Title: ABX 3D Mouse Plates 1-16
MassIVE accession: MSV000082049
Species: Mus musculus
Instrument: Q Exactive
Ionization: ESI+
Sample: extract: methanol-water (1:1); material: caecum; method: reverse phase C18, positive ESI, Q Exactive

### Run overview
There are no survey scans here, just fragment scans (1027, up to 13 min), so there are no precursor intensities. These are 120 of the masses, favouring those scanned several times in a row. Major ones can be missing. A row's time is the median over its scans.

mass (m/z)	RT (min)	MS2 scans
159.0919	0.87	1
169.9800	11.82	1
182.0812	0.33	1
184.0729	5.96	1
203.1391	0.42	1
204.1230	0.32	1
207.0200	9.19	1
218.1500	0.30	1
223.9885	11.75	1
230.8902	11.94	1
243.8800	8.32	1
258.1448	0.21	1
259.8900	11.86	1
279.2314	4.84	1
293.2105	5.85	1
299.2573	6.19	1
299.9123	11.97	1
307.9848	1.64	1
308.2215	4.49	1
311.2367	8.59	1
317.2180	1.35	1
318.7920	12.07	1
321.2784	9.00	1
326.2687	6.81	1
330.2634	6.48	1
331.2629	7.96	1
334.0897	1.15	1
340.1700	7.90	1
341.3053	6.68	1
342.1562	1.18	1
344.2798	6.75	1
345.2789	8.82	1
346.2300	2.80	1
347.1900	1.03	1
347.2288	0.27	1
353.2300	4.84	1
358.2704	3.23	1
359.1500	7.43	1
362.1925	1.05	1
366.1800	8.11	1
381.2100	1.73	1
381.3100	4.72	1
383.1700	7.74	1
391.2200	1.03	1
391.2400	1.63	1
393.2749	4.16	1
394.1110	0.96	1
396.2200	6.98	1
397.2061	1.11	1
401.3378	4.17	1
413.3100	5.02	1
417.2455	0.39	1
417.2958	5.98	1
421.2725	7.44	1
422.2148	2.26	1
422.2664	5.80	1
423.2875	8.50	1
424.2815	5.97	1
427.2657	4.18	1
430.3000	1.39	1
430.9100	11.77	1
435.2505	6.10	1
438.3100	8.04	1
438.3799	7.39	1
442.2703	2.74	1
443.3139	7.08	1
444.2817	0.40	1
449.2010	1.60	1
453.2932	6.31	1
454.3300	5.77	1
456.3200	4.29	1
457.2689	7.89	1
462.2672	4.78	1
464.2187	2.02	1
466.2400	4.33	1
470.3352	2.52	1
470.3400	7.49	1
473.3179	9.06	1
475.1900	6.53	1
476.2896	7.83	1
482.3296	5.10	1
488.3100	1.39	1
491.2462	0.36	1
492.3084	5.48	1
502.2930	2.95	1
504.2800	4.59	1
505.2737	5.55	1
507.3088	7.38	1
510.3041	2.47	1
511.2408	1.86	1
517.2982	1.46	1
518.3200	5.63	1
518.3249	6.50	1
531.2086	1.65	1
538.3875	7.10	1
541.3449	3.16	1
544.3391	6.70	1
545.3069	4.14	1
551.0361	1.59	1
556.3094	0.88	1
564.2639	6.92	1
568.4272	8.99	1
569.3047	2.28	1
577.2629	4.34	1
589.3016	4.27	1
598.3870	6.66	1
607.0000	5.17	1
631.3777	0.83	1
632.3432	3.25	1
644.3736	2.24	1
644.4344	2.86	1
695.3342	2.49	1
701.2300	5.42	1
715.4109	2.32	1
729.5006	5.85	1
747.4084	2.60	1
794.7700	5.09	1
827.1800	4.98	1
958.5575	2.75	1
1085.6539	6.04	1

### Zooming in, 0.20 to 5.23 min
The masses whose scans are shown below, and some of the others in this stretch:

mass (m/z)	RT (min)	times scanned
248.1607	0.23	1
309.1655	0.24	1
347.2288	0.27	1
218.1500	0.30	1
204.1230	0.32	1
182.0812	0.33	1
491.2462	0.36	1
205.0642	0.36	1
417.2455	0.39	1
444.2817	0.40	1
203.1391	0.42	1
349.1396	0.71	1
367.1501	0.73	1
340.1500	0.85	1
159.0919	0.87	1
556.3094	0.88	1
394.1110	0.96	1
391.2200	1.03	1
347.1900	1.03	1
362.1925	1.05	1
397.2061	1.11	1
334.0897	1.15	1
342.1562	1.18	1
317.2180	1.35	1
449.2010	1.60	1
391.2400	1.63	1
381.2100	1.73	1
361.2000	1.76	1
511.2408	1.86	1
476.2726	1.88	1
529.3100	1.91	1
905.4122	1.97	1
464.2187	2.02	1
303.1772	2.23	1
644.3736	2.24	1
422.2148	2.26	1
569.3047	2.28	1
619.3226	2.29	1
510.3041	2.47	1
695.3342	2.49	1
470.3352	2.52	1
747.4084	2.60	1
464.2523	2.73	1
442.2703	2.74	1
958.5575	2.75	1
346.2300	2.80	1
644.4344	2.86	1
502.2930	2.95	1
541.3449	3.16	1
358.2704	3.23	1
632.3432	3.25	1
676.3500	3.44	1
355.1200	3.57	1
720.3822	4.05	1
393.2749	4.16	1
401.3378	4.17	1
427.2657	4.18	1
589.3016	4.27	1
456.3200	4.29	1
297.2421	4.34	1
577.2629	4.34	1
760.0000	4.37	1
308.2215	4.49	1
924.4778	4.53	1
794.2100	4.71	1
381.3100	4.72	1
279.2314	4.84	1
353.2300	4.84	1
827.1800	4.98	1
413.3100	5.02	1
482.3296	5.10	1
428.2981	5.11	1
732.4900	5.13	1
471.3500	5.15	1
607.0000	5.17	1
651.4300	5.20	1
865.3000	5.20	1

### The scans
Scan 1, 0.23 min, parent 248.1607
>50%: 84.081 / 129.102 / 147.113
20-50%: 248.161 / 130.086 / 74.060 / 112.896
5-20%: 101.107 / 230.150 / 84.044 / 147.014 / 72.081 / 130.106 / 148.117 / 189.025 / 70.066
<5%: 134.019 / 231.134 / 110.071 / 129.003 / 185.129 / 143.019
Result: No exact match. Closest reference: Alpha-Aspartyl-lysine, NCCCCC(NC(=O)C(N)CC(=O)O)C(=O)O ([M+H]+ 262.1397), shifted by -13.9793 (+H2 -O). Ion C10H22N3O4+, neutral C10H21N3O4. The formula is firmer than the structure.
Annotated peaks:
248.161 = C10H22N3O4+ precursor
230.150 = C10H20N3O3+ (loss of H2O)
147.113 = C6H15N2O2+
130.086 = C6H12NO2+
129.102 = C6H13N2O+
101.107 = C5H13N2+
84.081 = C5H10N+
74.060 = C3H8NO+

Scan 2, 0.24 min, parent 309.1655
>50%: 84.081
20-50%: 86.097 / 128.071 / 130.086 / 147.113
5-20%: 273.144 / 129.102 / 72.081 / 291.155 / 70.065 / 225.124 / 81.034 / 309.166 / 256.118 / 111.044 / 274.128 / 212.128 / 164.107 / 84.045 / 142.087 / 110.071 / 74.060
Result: Likely formula C12H24N2O7 ([M+H]+, ion C12H25N2O7+). Confidence 0.95. Likely class: Carboxylic acids and derivatives.
Structure candidates for C12H24N2O7 [M+H]+, most likely first:
fructosyl-lysine, NC(CCCCNCC(=O)C(O)C(O)C(O)CO)C(=O)O 0.23
NCCCCC(NCC(=O)C(O)C(O)C(O)CO)C(=O)O 0.11
NCCCCC(NCC1(O)OC(CO)C(O)C1O)C(=O)O 0.04
NCCCCC(NCC1(O)OCC(O)C(O)C1O)C(=O)O 0.04
other 0.58
Annotated peaks:
309.166 = C12H25N2O7+ precursor
291.155 = C12H23N2O6+ (loss of H2O)
274.128 = C12H20NO6+ (loss of H2O + NH3)
273.144 = C12H21N2O5+ (loss of 2 H2O)
256.118 = C12H18NO5+ (loss of 2 H2O + NH3)
225.124 = C11H17N2O3+
212.128 = C11H18NO3+
164.107 = C10H14NO+
147.113 = C6H15N2O2+
142.087 = C7H12NO2+
130.086 = C6H12NO2+
129.102 = C6H13N2O+
128.071 = C6H10NO2+
111.044 = C6H7O2+
86.097 = C5H12N+
84.081 = C5H10N+
84.045 = C4H6NO+
81.034 = C5H5O+
74.060 = C3H8NO+
72.081 = C4H10N+
70.065 = C4H8N+

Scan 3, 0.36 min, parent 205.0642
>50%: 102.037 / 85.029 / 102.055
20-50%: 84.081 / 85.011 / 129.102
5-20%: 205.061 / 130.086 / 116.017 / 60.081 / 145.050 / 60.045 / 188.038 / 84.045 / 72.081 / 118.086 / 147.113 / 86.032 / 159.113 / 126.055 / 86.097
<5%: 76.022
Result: The ion is C7H13N2O3S+. Confidence 0.99. Likely class: Carboxylic acids and derivatives.
Structure candidates for C7H12N2O3S [M+H]+, most likely first:
2-[(2-methyl-1,3-thiazolidine-4-carbonyl)amino]acetic acid, CC1NC(C(=O)NCC(=O)O)CS1 0.08
C=CSCC(N)C(=O)NCC(=O)O (in silico) 0.04
other 0.88
Annotated peaks:
188.038 = C7H10NO3S+ (loss of NH3)
130.086 = C6H12NO2+ (loss of CHNOS)
129.102 = C6H13N2O+ (loss of CO2S)
126.055 = C6H8NO2+ (loss of CH5NOS)
118.086 = C5H12NO2+ (loss of C2HNOS)
116.017 = C4H6NOS+ (loss of C3H7NO2)
102.055 = C4H8NO2+
102.037 = C4H8NS+
86.097 = C5H12N+
85.029 = C4H5O2+
85.011 = C4H5S+
84.081 = C5H10N+
84.045 = C4H6NO+
76.022 = C2H6NS+
72.081 = C4H10N+
60.081 = C3H10N+
60.045 = C2H6NO+

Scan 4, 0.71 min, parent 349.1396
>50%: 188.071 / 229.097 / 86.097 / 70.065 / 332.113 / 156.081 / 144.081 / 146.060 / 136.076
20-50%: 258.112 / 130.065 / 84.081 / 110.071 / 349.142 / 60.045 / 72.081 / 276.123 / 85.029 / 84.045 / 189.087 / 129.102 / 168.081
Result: The ion is C17H21N2O6+. Confidence 0.97. Likely class: Carboxylic acids and derivatives.
Annotated peaks:
349.142 = C17H21N2O6+ precursor
332.113 = C17H18NO6+ (loss of NH3)
276.123 = C15H18NO4+ (loss of C2H3NO2)
258.112 = C15H16NO3+ (loss of C2H5NO3)
229.097 = C13H13N2O2+
189.087 = C7H13N2O4+
188.071 = C11H10NO2+
168.081 = C12H10N+
156.081 = C11H10N+
146.060 = C9H8NO+
144.081 = C10H10N+
136.076 = C8H10NO+
130.065 = C9H8N+
129.102 = C6H13N2O+
86.097 = C5H12N+
85.029 = C4H5O2+
84.081 = C5H10N+
84.045 = C4H6NO+
72.081 = C4H10N+
70.065 = C4H8N+
60.045 = C2H6NO+

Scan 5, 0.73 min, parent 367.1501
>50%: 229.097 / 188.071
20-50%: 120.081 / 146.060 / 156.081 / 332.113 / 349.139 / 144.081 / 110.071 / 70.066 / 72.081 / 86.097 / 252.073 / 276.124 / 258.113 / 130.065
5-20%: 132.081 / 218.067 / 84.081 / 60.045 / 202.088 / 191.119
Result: [M+H]+ of C17H22N2O7; a weak lead is 1-beta-D-Glucopyranosyl-L-tryptophan, NC(Cc1cn(C2OC(CO)C(O)C(O)C2O)c2ccccc12)C(=O)O or something close to it. Confidence 0.69.
Structure candidates for C17H22N2O7 [M+H]+, most likely first:
1-beta-D-Glucopyranosyl-L-tryptophan, NC(Cc1cn(C2OC(CO)C(O)C(O)C2O)c2ccccc12)C(=O)O 0.16
Tryptophan 2-C-mannoside, NC(Cc1c(C2OC(CO)C(O)C(O)C2O)[nH]c2ccccc12)C(=O)O 0.11
other 0.73
Annotated peaks:
349.139 = C17H21N2O6+ (loss of H2O)
332.113 = C17H18NO6+ (loss of H2O + NH3)
276.124 = C15H18NO4+ (loss of C2H5NO3)
258.113 = C15H16NO3+
229.097 = C13H13N2O2+
218.067 = C8H12NO6+
191.119 = C11H15N2O+
188.071 = C11H10NO2+
156.081 = C11H10N+
146.060 = C9H8NO+
144.081 = C10H10N+
132.081 = C9H10N+
130.065 = C9H8N+
120.081 = C8H10N+
86.097 = C5H12N+
84.081 = C5H10N+
72.081 = C4H10N+
70.066 = C4H8N+
60.045 = C2H6NO+

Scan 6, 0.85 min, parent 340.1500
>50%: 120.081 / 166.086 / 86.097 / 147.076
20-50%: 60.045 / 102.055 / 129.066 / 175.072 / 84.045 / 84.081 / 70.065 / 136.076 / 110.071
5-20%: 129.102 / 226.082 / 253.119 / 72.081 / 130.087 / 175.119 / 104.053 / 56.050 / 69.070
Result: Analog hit: Glu-Val-Phe | CC(C)C(NC(=O)C(N)CCC(=O)O)C(=O)NC(Cc1ccccc1)C(=O)O | [M+H]+ | delta -54.0470 | -C4H6. Formula C15H21N3O6, [M+H]+. The scaffold is a hypothesis.
Annotated peaks:
175.072 = C6H11N2O4+
166.086 = C9H12NO2+
147.076 = C5H11N2O3+
136.076 = C8H10NO+
129.102 = C6H13N2O+
129.066 = C5H9N2O2+
120.081 = C8H10N+
110.071 = C5H8N3+
102.055 = C4H8NO2+
86.097 = C5H12N+
84.081 = C5H10N+
84.045 = C4H6NO+
72.081 = C4H10N+
70.065 = C4H8N+
60.045 = C2H6NO+
56.050 = C3H6N+

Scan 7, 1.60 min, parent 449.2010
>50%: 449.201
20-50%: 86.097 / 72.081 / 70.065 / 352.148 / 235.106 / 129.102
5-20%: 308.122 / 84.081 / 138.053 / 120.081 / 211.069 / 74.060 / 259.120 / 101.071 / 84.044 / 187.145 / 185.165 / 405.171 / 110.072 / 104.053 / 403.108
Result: Likely formula C19H30N4O7 ([M+Na]+, ion C19H30N4NaO7+). Confidence 0.97.
Annotated peaks:
449.201 = C19H30N4NaO7+ precursor
352.148 = C14H23N3NaO6+ (loss of C5H7NO)
308.122 = C12H19N3NaO5+
235.106 = C10H16N2NaO3+
211.069 = C7H12N2NaO4+
185.165 = C10H21N2O+
138.053 = C5H9NNaO2+
129.102 = C6H13N2O+
120.081 = C8H10N+
110.072 = C5H8N3+
101.071 = C4H9N2O+
86.097 = C5H12N+
84.081 = C5H10N+
84.044 = C4H6NO+
74.060 = C3H8NO+
72.081 = C4H10N+
70.065 = C4H8N+

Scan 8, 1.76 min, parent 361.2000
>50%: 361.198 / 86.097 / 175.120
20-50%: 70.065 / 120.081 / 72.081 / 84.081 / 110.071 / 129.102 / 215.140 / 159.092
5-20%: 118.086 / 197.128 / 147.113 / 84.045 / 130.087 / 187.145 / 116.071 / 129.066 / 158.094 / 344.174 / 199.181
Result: [M+H]+ of C17H24N6O3; a weak lead is tryptophylarginine, NC(N)=NCCCC(NC(=O)C(N)Cc1c[nH]c2ccccc12)C(=O)O or something close to it. Confidence 0.51. Likely class: Carboxylic acids and derivatives.
Structure candidates for C17H24N6O3 [M+H]+, most likely first:
tryptophylarginine, NC(N)=NCCCC(NC(=O)C(N)Cc1c[nH]c2ccccc12)C(=O)O 0.39
N=C(N)NCCCC(N)C(=O)NC(Cc1c[nH]c2ccccc12)C(=O)O 0.03
other 0.58
Annotated peaks:
361.198 = C17H25N6O3+ precursor
215.140 = C10H19N2O3+
197.128 = C10H17N2O2+
187.145 = C9H19N2O2+
175.120 = C6H15N4O2+
159.092 = C10H11N2+
147.113 = C6H15N2O2+
130.087 = C6H12NO2+
129.102 = C6H13N2O+
129.066 = C5H9N2O2+
120.081 = C8H10N+
118.086 = C5H12NO2+
116.071 = C5H10NO2+
110.071 = C5H8N3+
86.097 = C5H12N+
84.081 = C5H10N+
84.045 = C4H6NO+
72.081 = C4H10N+
70.065 = C4H8N+

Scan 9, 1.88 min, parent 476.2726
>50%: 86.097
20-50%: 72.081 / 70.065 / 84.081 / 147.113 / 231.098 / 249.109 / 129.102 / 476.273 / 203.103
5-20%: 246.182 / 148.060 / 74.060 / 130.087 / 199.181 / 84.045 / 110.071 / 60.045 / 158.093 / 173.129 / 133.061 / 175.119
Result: By mass alone: 173.129 C8H17N2O2+, 147.113 C6H15N2O2+, 130.087 C6H12NO2+, 129.102 C6H13N2O+, 110.071 C5H8N3+, 86.097 C5H12N+, 84.081 C5H10N+, 84.045 C4H6NO+, 74.060 C3H8NO+, 72.081 C4H10N+, 70.065 C4H8N+, 60.045 C2H6NO+. Often a marker: 86.097 (leucine or isoleucine immonium), 84.081 (lysine or pipecolate immonium), 70.065 (proline immonium); isomers are possible.

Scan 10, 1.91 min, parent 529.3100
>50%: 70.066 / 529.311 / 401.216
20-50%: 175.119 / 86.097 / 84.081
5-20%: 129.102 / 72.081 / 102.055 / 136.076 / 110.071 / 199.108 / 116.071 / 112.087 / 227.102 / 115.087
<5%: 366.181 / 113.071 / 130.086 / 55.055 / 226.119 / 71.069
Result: Likely formula C22H40N8O7 ([M+H]+, ion C22H41N8O7+). Confidence 0.92. Likely class: Polypeptides.
Structure candidates for C22H40N8O7 [M+H]+, most likely first:
N=C(N)NCCCC(NC(=O)C(CCC(=O)O)NC(=O)C1CCCN1)C(=O)NC(CCCCN)C(=O)O (in silico) 0.07
N=C(N)NCCCC(N)C(=O)N1CCCC1C(=O)NC(CCC(=O)O)C(=O)NC(CCCCN)C(=O)O (in silico) 0.03
N=C(N)NCCCC(NC(=O)C(CCC(=O)O)NC(=O)C1CCCN1C(=O)C(N)CCCCN)C(=O)O (in silico) 0.03
other 0.87
Annotated peaks:
529.311 = C22H41N8O7+ precursor
227.102 = C10H15N2O4+
199.108 = C9H15N2O3+
175.119 = C6H15N4O2+
136.076 = C8H10NO+
130.086 = C6H12NO2+
129.102 = C6H13N2O+
116.071 = C5H10NO2+
115.087 = C5H11N2O+
113.071 = C5H9N2O+
112.087 = C5H10N3+
110.071 = C5H8N3+
102.055 = C4H8NO2+
86.097 = C5H12N+
84.081 = C5H10N+
72.081 = C4H10N+
70.066 = C4H8N+
55.055 = C4H7+

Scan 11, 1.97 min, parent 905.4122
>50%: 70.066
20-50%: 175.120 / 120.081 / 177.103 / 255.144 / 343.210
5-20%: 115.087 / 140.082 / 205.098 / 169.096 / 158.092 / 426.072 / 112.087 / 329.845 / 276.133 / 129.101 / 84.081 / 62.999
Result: By mass alone: 158.092 C6H12N3O2+, 140.082 C6H10N3O+, 120.081 C8H10N+, 115.087 C5H11N2O+, 112.087 C5H10N3+, 84.081 C5H10N+, 70.066 C4H8N+. Often a marker: 120.081 (phenylalanine immonium), 70.066 (proline immonium); isomers are possible.

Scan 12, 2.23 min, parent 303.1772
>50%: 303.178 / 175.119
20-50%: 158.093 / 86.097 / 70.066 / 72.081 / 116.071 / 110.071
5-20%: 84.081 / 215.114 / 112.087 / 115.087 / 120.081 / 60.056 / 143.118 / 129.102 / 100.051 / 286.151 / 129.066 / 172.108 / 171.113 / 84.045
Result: Tentative composition C11H23N6O4+. Confidence 0.55.
Annotated peaks:
303.178 = C11H23N6O4+ precursor
286.151 = C11H20N5O4+ (loss of NH3)
215.114 = C8H15N4O3+ (loss of C3H8N2O)
175.119 = C6H15N4O2+
172.108 = C7H14N3O2+
171.113 = C8H15N2O2+
158.093 = C6H12N3O2+
143.118 = C7H15N2O+
129.102 = C6H13N2O+
129.066 = C5H9N2O2+
120.081 = C8H10N+
116.071 = C5H10NO2+
115.087 = C5H11N2O+
112.087 = C5H10N3+
110.071 = C5H8N3+
100.051 = C3H6N3O+
86.097 = C5H12N+
84.081 = C5H10N+
84.045 = C4H6NO+
72.081 = C4H10N+
70.066 = C4H8N+

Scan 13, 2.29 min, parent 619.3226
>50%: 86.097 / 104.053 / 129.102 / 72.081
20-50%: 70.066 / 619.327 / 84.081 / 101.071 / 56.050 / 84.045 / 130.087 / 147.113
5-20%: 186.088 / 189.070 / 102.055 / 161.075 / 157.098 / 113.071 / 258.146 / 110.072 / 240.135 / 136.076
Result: The ion is C25H47N8O8S+. Confidence 0.93. Likely class: Polypeptides.
Annotated peaks:
619.327 = C25H47N8O8S+ precursor
240.135 = C11H18N3O3+
186.088 = C7H12N3O3+
161.075 = C6H13N2OS+
157.098 = C7H13N2O2+
147.113 = C6H15N2O2+
136.076 = C8H10NO+
130.087 = C6H12NO2+
129.102 = C6H13N2O+
113.071 = C5H9N2O+
110.072 = C5H8N3+
104.053 = C4H10NS+
102.055 = C4H8NO2+
101.071 = C4H9N2O+
86.097 = C5H12N+
84.081 = C5H10N+
84.045 = C4H6NO+
72.081 = C4H10N+
70.066 = C4H8N+
56.050 = C3H6N+

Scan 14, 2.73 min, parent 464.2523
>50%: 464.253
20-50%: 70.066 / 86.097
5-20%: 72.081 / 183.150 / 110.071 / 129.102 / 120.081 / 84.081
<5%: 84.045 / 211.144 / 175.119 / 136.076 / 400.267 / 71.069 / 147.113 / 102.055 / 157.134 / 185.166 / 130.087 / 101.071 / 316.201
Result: Likely formula C25H35N3O4 ([M+Na]+, ion C25H35N3NaO4+). Confidence 0.91. Likely class: Phenols. Another ion of the same compound would help confirm this.
Annotated peaks:
464.253 = C25H35N3NaO4+ precursor
211.144 = C11H19N2O2+
183.150 = C10H19N2O+
147.113 = C6H15N2O2+
136.076 = C8H10NO+
129.102 = C6H13N2O+
120.081 = C8H10N+
110.071 = C5H8N3+
102.055 = C4H8NO2+
86.097 = C5H12N+
84.081 = C5H10N+
84.045 = C4H6NO+
72.081 = C4H10N+
70.066 = C4H8N+

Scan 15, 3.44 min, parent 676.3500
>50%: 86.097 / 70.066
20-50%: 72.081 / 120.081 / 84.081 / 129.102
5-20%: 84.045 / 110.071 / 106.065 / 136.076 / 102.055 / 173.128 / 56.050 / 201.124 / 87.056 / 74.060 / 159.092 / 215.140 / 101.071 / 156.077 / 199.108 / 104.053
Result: By mass alone: 159.092 C10H11N2+, 156.077 C6H10N3O2+, 136.076 C8H10NO+, 129.102 C6H13N2O+, 120.081 C8H10N+, 110.071 C5H8N3+, 106.065 C7H8N+, 102.055 C4H8NO2+, 101.071 C4H9N2O+, 87.056 C3H7N2O+, 86.097 C5H12N+, 84.081 C5H10N+, 84.045 C4H6NO+, 74.060 C3H8NO+, 72.081 C4H10N+, 70.066 C4H8N+, 56.050 C3H6N+. Often a marker: 120.081 (phenylalanine immonium), 110.071 (histidine immonium), 86.097 (leucine or isoleucine immonium); isomers are possible.

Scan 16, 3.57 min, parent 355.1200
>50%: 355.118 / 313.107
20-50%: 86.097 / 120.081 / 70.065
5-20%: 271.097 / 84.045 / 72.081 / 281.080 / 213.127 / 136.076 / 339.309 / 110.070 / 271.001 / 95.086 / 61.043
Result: By mass alone: 136.076 C8H10NO+, 120.081 C8H10N+, 95.086 C7H11+, 86.097 C5H12N+, 84.045 C4H6NO+, 72.081 C4H10N+, 70.065 C4H8N+. Often a marker: 120.081 (phenylalanine immonium), 86.097 (leucine or isoleucine immonium), 84.045 (glutamate or glutamine fragment); isomers are possible.

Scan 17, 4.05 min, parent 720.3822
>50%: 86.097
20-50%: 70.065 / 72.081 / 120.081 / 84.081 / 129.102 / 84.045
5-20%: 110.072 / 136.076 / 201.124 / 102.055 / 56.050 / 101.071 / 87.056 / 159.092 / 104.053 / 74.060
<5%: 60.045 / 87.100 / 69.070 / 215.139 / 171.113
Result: By mass alone: 159.092 C10H11N2+, 136.076 C8H10NO+, 129.102 C6H13N2O+, 120.081 C8H10N+, 110.072 C5H8N3+, 102.055 C4H8NO2+, 101.071 C4H9N2O+, 87.056 C3H7N2O+, 86.097 C5H12N+, 84.081 C5H10N+, 84.045 C4H6NO+, 74.060 C3H8NO+, 72.081 C4H10N+, 70.065 C4H8N+, 56.050 C3H6N+. Often a marker: 120.081 (phenylalanine immonium), 110.072 (histidine immonium), 86.097 (leucine or isoleucine immonium); isomers are possible.

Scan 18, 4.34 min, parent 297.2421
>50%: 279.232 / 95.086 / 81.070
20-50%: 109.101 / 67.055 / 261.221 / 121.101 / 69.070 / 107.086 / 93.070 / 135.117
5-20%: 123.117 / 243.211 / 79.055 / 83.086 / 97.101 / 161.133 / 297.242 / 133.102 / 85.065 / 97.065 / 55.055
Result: [M+H]+ of FA 18:2;O, C18H32O3; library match, given at the level the spectrum supports. Compound class: fatty acid.
Annotated peaks:
297.242 = C18H33O3+ precursor
279.232 = C18H31O2+ (loss of H2O)
261.221 = C18H29O+ (loss of 2 H2O)
243.211 = C18H27+ (loss of 3 H2O)
161.133 = C12H17+
135.117 = C10H15+
133.102 = C10H13+
123.117 = C9H15+
121.101 = C9H13+
109.101 = C8H13+
107.086 = C8H11+
97.101 = C7H13+
97.065 = C6H9O+
95.086 = C7H11+
93.070 = C7H9+
85.065 = C5H9O+
83.086 = C6H11+
81.070 = C6H9+
79.055 = C6H7+
69.070 = C5H9+
67.055 = C5H7+
55.055 = C4H7+

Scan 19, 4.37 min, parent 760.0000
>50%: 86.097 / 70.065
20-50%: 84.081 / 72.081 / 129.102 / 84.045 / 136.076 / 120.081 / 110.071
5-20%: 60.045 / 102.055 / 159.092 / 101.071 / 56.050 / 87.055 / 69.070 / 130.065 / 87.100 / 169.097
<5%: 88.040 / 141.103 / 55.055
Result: By mass alone: 169.097 C8H13N2O2+, 159.092 C10H11N2+, 136.076 C8H10NO+, 130.065 C9H8N+, 129.102 C6H13N2O+, 120.081 C8H10N+, 110.071 C5H8N3+, 102.055 C4H8NO2+, 101.071 C4H9N2O+, 87.055 C3H7N2O+, 86.097 C5H12N+, 84.081 C5H10N+, 84.045 C4H6NO+, 72.081 C4H10N+, 70.065 C4H8N+, 69.070 C5H9+, 60.045 C2H6NO+, 56.050 C3H6N+. Often a marker: 136.076 (tyrosine immonium), 120.081 (phenylalanine immonium), 110.071 (histidine immonium); isomers are possible.

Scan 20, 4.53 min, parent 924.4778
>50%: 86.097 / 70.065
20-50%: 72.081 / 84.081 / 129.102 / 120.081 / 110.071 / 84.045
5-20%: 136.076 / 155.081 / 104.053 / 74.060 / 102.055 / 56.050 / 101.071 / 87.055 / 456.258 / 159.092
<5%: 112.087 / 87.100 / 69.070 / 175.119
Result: By mass alone: 159.092 C10H11N2+, 136.076 C8H10NO+, 129.102 C6H13N2O+, 120.081 C8H10N+, 110.071 C5H8N3+, 102.055 C4H8NO2+, 101.071 C4H9N2O+, 87.055 C3H7N2O+, 86.097 C5H12N+, 84.081 C5H10N+, 84.045 C4H6NO+, 74.060 C3H8NO+, 72.081 C4H10N+, 70.065 C4H8N+, 56.050 C3H6N+. Often a marker: 136.076 (tyrosine immonium), 120.081 (phenylalanine immonium), 110.071 (histidine immonium); isomers are possible.

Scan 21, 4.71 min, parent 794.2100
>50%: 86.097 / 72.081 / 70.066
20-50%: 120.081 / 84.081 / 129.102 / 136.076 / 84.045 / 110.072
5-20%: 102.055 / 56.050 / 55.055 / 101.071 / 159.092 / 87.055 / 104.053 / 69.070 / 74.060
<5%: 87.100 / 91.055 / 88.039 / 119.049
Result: By mass alone: 159.092 C10H11N2+, 136.076 C8H10NO+, 129.102 C6H13N2O+, 120.081 C8H10N+, 110.072 C5H8N3+, 102.055 C4H8NO2+, 101.071 C4H9N2O+, 87.055 C3H7N2O+, 86.097 C5H12N+, 84.081 C5H10N+, 84.045 C4H6NO+, 74.060 C3H8NO+, 72.081 C4H10N+, 70.066 C4H8N+, 69.070 C5H9+, 56.050 C3H6N+, 55.055 C4H7+. Often a marker: 136.076 (tyrosine immonium), 120.081 (phenylalanine immonium), 110.072 (histidine immonium); isomers are possible.

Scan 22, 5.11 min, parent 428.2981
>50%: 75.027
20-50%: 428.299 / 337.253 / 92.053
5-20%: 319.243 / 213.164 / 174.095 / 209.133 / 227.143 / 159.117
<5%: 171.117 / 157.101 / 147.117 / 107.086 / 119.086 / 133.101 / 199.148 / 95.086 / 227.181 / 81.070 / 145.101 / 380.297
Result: Tentative composition C27H42NOS+. Confidence 0.51.
Annotated peaks:
428.299 = C27H42NOS+ precursor
337.253 = C24H33O+ (loss of C3H9NS)
319.243 = C24H31+
227.143 = C16H19O+
213.164 = C16H21+
209.133 = C16H17+
174.095 = C8H16NOS+
171.117 = C13H15+
159.117 = C12H15+
92.053 = C3H10NS+
75.027 = C3H7S+

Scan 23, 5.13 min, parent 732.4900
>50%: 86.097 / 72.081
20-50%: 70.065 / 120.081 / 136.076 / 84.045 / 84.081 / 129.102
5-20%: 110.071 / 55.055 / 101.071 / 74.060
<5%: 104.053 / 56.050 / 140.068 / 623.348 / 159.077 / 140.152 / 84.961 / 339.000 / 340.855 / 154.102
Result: Tentative composition C39H66N5O8+. Confidence 0.53.
Structure candidates for C39H65N5O8 [M+H]+, most likely first:
Monomethyl auristatin F, CCC(C)C(C(CC(=O)N1CCCC1C(OC)C(C)C(=O)NC(Cc1ccccc1)C(=O)O)OC)N(C)C(=O)C(NC(=O)C(NC)C(C)C)C(C)C 0.43
other 0.57
Annotated peaks:
136.076 = C8H10NO+
129.102 = C6H13N2O+
120.081 = C8H10N+
110.071 = C5H8N3+
101.071 = C4H9N2O+
86.097 = C5H12N+
84.081 = C5H10N+
84.045 = C4H6NO+
74.060 = C3H8NO+
72.081 = C4H10N+
70.065 = C4H8N+
56.050 = C3H6N+
55.055 = C4H7+

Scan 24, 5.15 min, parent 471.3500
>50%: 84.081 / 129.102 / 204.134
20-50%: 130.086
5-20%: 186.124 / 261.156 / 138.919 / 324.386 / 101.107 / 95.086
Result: By mass alone: 130.086 C6H12NO2+, 129.102 C6H13N2O+, 101.107 C5H13N2+, 95.086 C7H11+, 84.081 C5H10N+. Often a marker: 84.081 (lysine or pipecolate immonium); isomers are possible.

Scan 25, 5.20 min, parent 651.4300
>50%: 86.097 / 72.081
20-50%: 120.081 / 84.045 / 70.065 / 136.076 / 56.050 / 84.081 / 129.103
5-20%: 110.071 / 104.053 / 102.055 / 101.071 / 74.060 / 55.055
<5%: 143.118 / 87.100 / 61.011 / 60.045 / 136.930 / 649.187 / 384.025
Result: By mass alone: 136.076 C8H10NO+, 129.103 C6H13N2O+, 120.081 C8H10N+, 110.071 C5H8N3+, 102.055 C4H8NO2+, 101.071 C4H9N2O+, 86.097 C5H12N+, 84.081 C5H10N+, 84.045 C4H6NO+, 74.060 C3H8NO+, 72.081 C4H10N+, 70.065 C4H8N+, 56.050 C3H6N+, 55.055 C4H7+. Often a marker: 136.076 (tyrosine immonium), 120.081 (phenylalanine immonium), 110.071 (histidine immonium); isomers are possible.

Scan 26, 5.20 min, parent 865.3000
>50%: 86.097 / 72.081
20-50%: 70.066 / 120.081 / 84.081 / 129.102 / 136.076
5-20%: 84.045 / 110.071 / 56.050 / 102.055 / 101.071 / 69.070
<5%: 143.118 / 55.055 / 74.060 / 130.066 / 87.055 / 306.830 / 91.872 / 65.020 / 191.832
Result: By mass alone: 136.076 C8H10NO+, 129.102 C6H13N2O+, 120.081 C8H10N+, 110.071 C5H8N3+, 102.055 C4H8NO2+, 101.071 C4H9N2O+, 86.097 C5H12N+, 84.081 C5H10N+, 84.045 C4H6NO+, 72.081 C4H10N+, 70.066 C4H8N+, 69.070 C5H9+, 56.050 C3H6N+. Often a marker: 136.076 (tyrosine immonium), 120.081 (phenylalanine immonium), 86.097 (leucine or isoleucine immonium); isomers are possible.

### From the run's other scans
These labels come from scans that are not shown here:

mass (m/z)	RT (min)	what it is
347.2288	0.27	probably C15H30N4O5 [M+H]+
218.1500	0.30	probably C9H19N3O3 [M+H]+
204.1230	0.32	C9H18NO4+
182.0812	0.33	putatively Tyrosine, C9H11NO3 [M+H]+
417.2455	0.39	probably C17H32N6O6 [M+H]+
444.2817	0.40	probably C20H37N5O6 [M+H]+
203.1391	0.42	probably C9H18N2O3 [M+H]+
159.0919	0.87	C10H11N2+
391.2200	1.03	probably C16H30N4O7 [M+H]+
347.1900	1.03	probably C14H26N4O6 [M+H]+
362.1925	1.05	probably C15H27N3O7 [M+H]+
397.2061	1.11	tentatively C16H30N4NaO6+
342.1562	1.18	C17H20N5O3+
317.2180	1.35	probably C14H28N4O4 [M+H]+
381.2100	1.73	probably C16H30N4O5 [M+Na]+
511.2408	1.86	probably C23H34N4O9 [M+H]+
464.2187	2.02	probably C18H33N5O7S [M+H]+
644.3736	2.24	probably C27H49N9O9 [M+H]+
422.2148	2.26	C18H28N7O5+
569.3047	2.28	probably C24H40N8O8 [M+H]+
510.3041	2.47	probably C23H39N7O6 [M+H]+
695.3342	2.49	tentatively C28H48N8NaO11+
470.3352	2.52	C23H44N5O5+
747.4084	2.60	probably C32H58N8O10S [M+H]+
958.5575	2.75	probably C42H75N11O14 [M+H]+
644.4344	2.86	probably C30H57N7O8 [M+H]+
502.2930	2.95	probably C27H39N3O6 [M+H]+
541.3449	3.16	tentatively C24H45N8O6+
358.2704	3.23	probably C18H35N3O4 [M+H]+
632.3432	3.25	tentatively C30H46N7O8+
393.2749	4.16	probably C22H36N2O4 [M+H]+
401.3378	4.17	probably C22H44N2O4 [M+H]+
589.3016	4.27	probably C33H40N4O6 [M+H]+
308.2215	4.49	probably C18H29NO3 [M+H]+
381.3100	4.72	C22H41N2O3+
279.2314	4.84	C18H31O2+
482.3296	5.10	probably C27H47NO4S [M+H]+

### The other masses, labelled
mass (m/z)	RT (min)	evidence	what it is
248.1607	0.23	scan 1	probably C10H21N3O4 [M+H]+
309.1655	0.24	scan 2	probably C12H24N2O7 [M+H]+
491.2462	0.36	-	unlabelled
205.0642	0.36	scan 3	C7H13N2O3S+
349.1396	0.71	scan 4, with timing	probably [M+H-H2O]+ of the molecule that gives 367.1501 (tentatively 1-beta-D-Glucopyranosyl-L-tryptophan or an isomer)
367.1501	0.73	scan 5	tentatively 1-beta-D-Glucopyranosyl-L-tryptophan or an isomer, C17H22N2O7 [M+H]+
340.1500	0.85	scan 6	probably C15H21N3O6 [M+H]+
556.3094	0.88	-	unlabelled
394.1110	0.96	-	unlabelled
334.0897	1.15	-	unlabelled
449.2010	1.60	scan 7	probably C19H30N4O7 [M+Na]+
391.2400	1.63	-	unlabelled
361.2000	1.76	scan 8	tentatively tryptophylarginine or an isomer, C17H24N6O3 [M+H]+
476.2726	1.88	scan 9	unlabelled
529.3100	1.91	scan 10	probably C22H40N8O7 [M+H]+
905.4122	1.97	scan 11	unlabelled
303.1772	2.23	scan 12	tentatively C11H23N6O4+
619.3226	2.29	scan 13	C25H47N8O8S+
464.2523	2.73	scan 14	probably C25H35N3O4 [M+Na]+
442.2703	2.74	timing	probably [M+H]+ of the molecule that gives 464.2523 (C25H35N3O4)
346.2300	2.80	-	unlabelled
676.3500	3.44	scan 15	unlabelled
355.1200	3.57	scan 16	unlabelled
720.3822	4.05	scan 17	unlabelled
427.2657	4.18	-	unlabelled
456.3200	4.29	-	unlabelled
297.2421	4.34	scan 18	putatively FA 18:2;O, C18H32O3 [M+H]+
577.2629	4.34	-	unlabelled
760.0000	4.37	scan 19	unlabelled
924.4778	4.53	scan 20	unlabelled
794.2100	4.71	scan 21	unlabelled
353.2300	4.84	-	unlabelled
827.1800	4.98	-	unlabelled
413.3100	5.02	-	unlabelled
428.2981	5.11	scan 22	tentatively C27H42NOS+
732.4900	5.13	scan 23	tentatively C39H66N5O8+
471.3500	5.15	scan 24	unlabelled
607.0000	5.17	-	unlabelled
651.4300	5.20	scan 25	unlabelled
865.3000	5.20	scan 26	unlabelled

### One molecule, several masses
- At 0.73 min, 2 masses probably come from one molecule, tentatively 1-beta-D-Glucopyranosyl-L-tryptophan or an isomer (C17H22N2O7): 367.1501 [M+H]+ and 349.1396 [M+H-H2O]+.
- At 2.73 min, 2 masses probably come from one molecule, C25H35N3O4: 464.2523 [M+Na]+ and 442.2703 [M+H]+.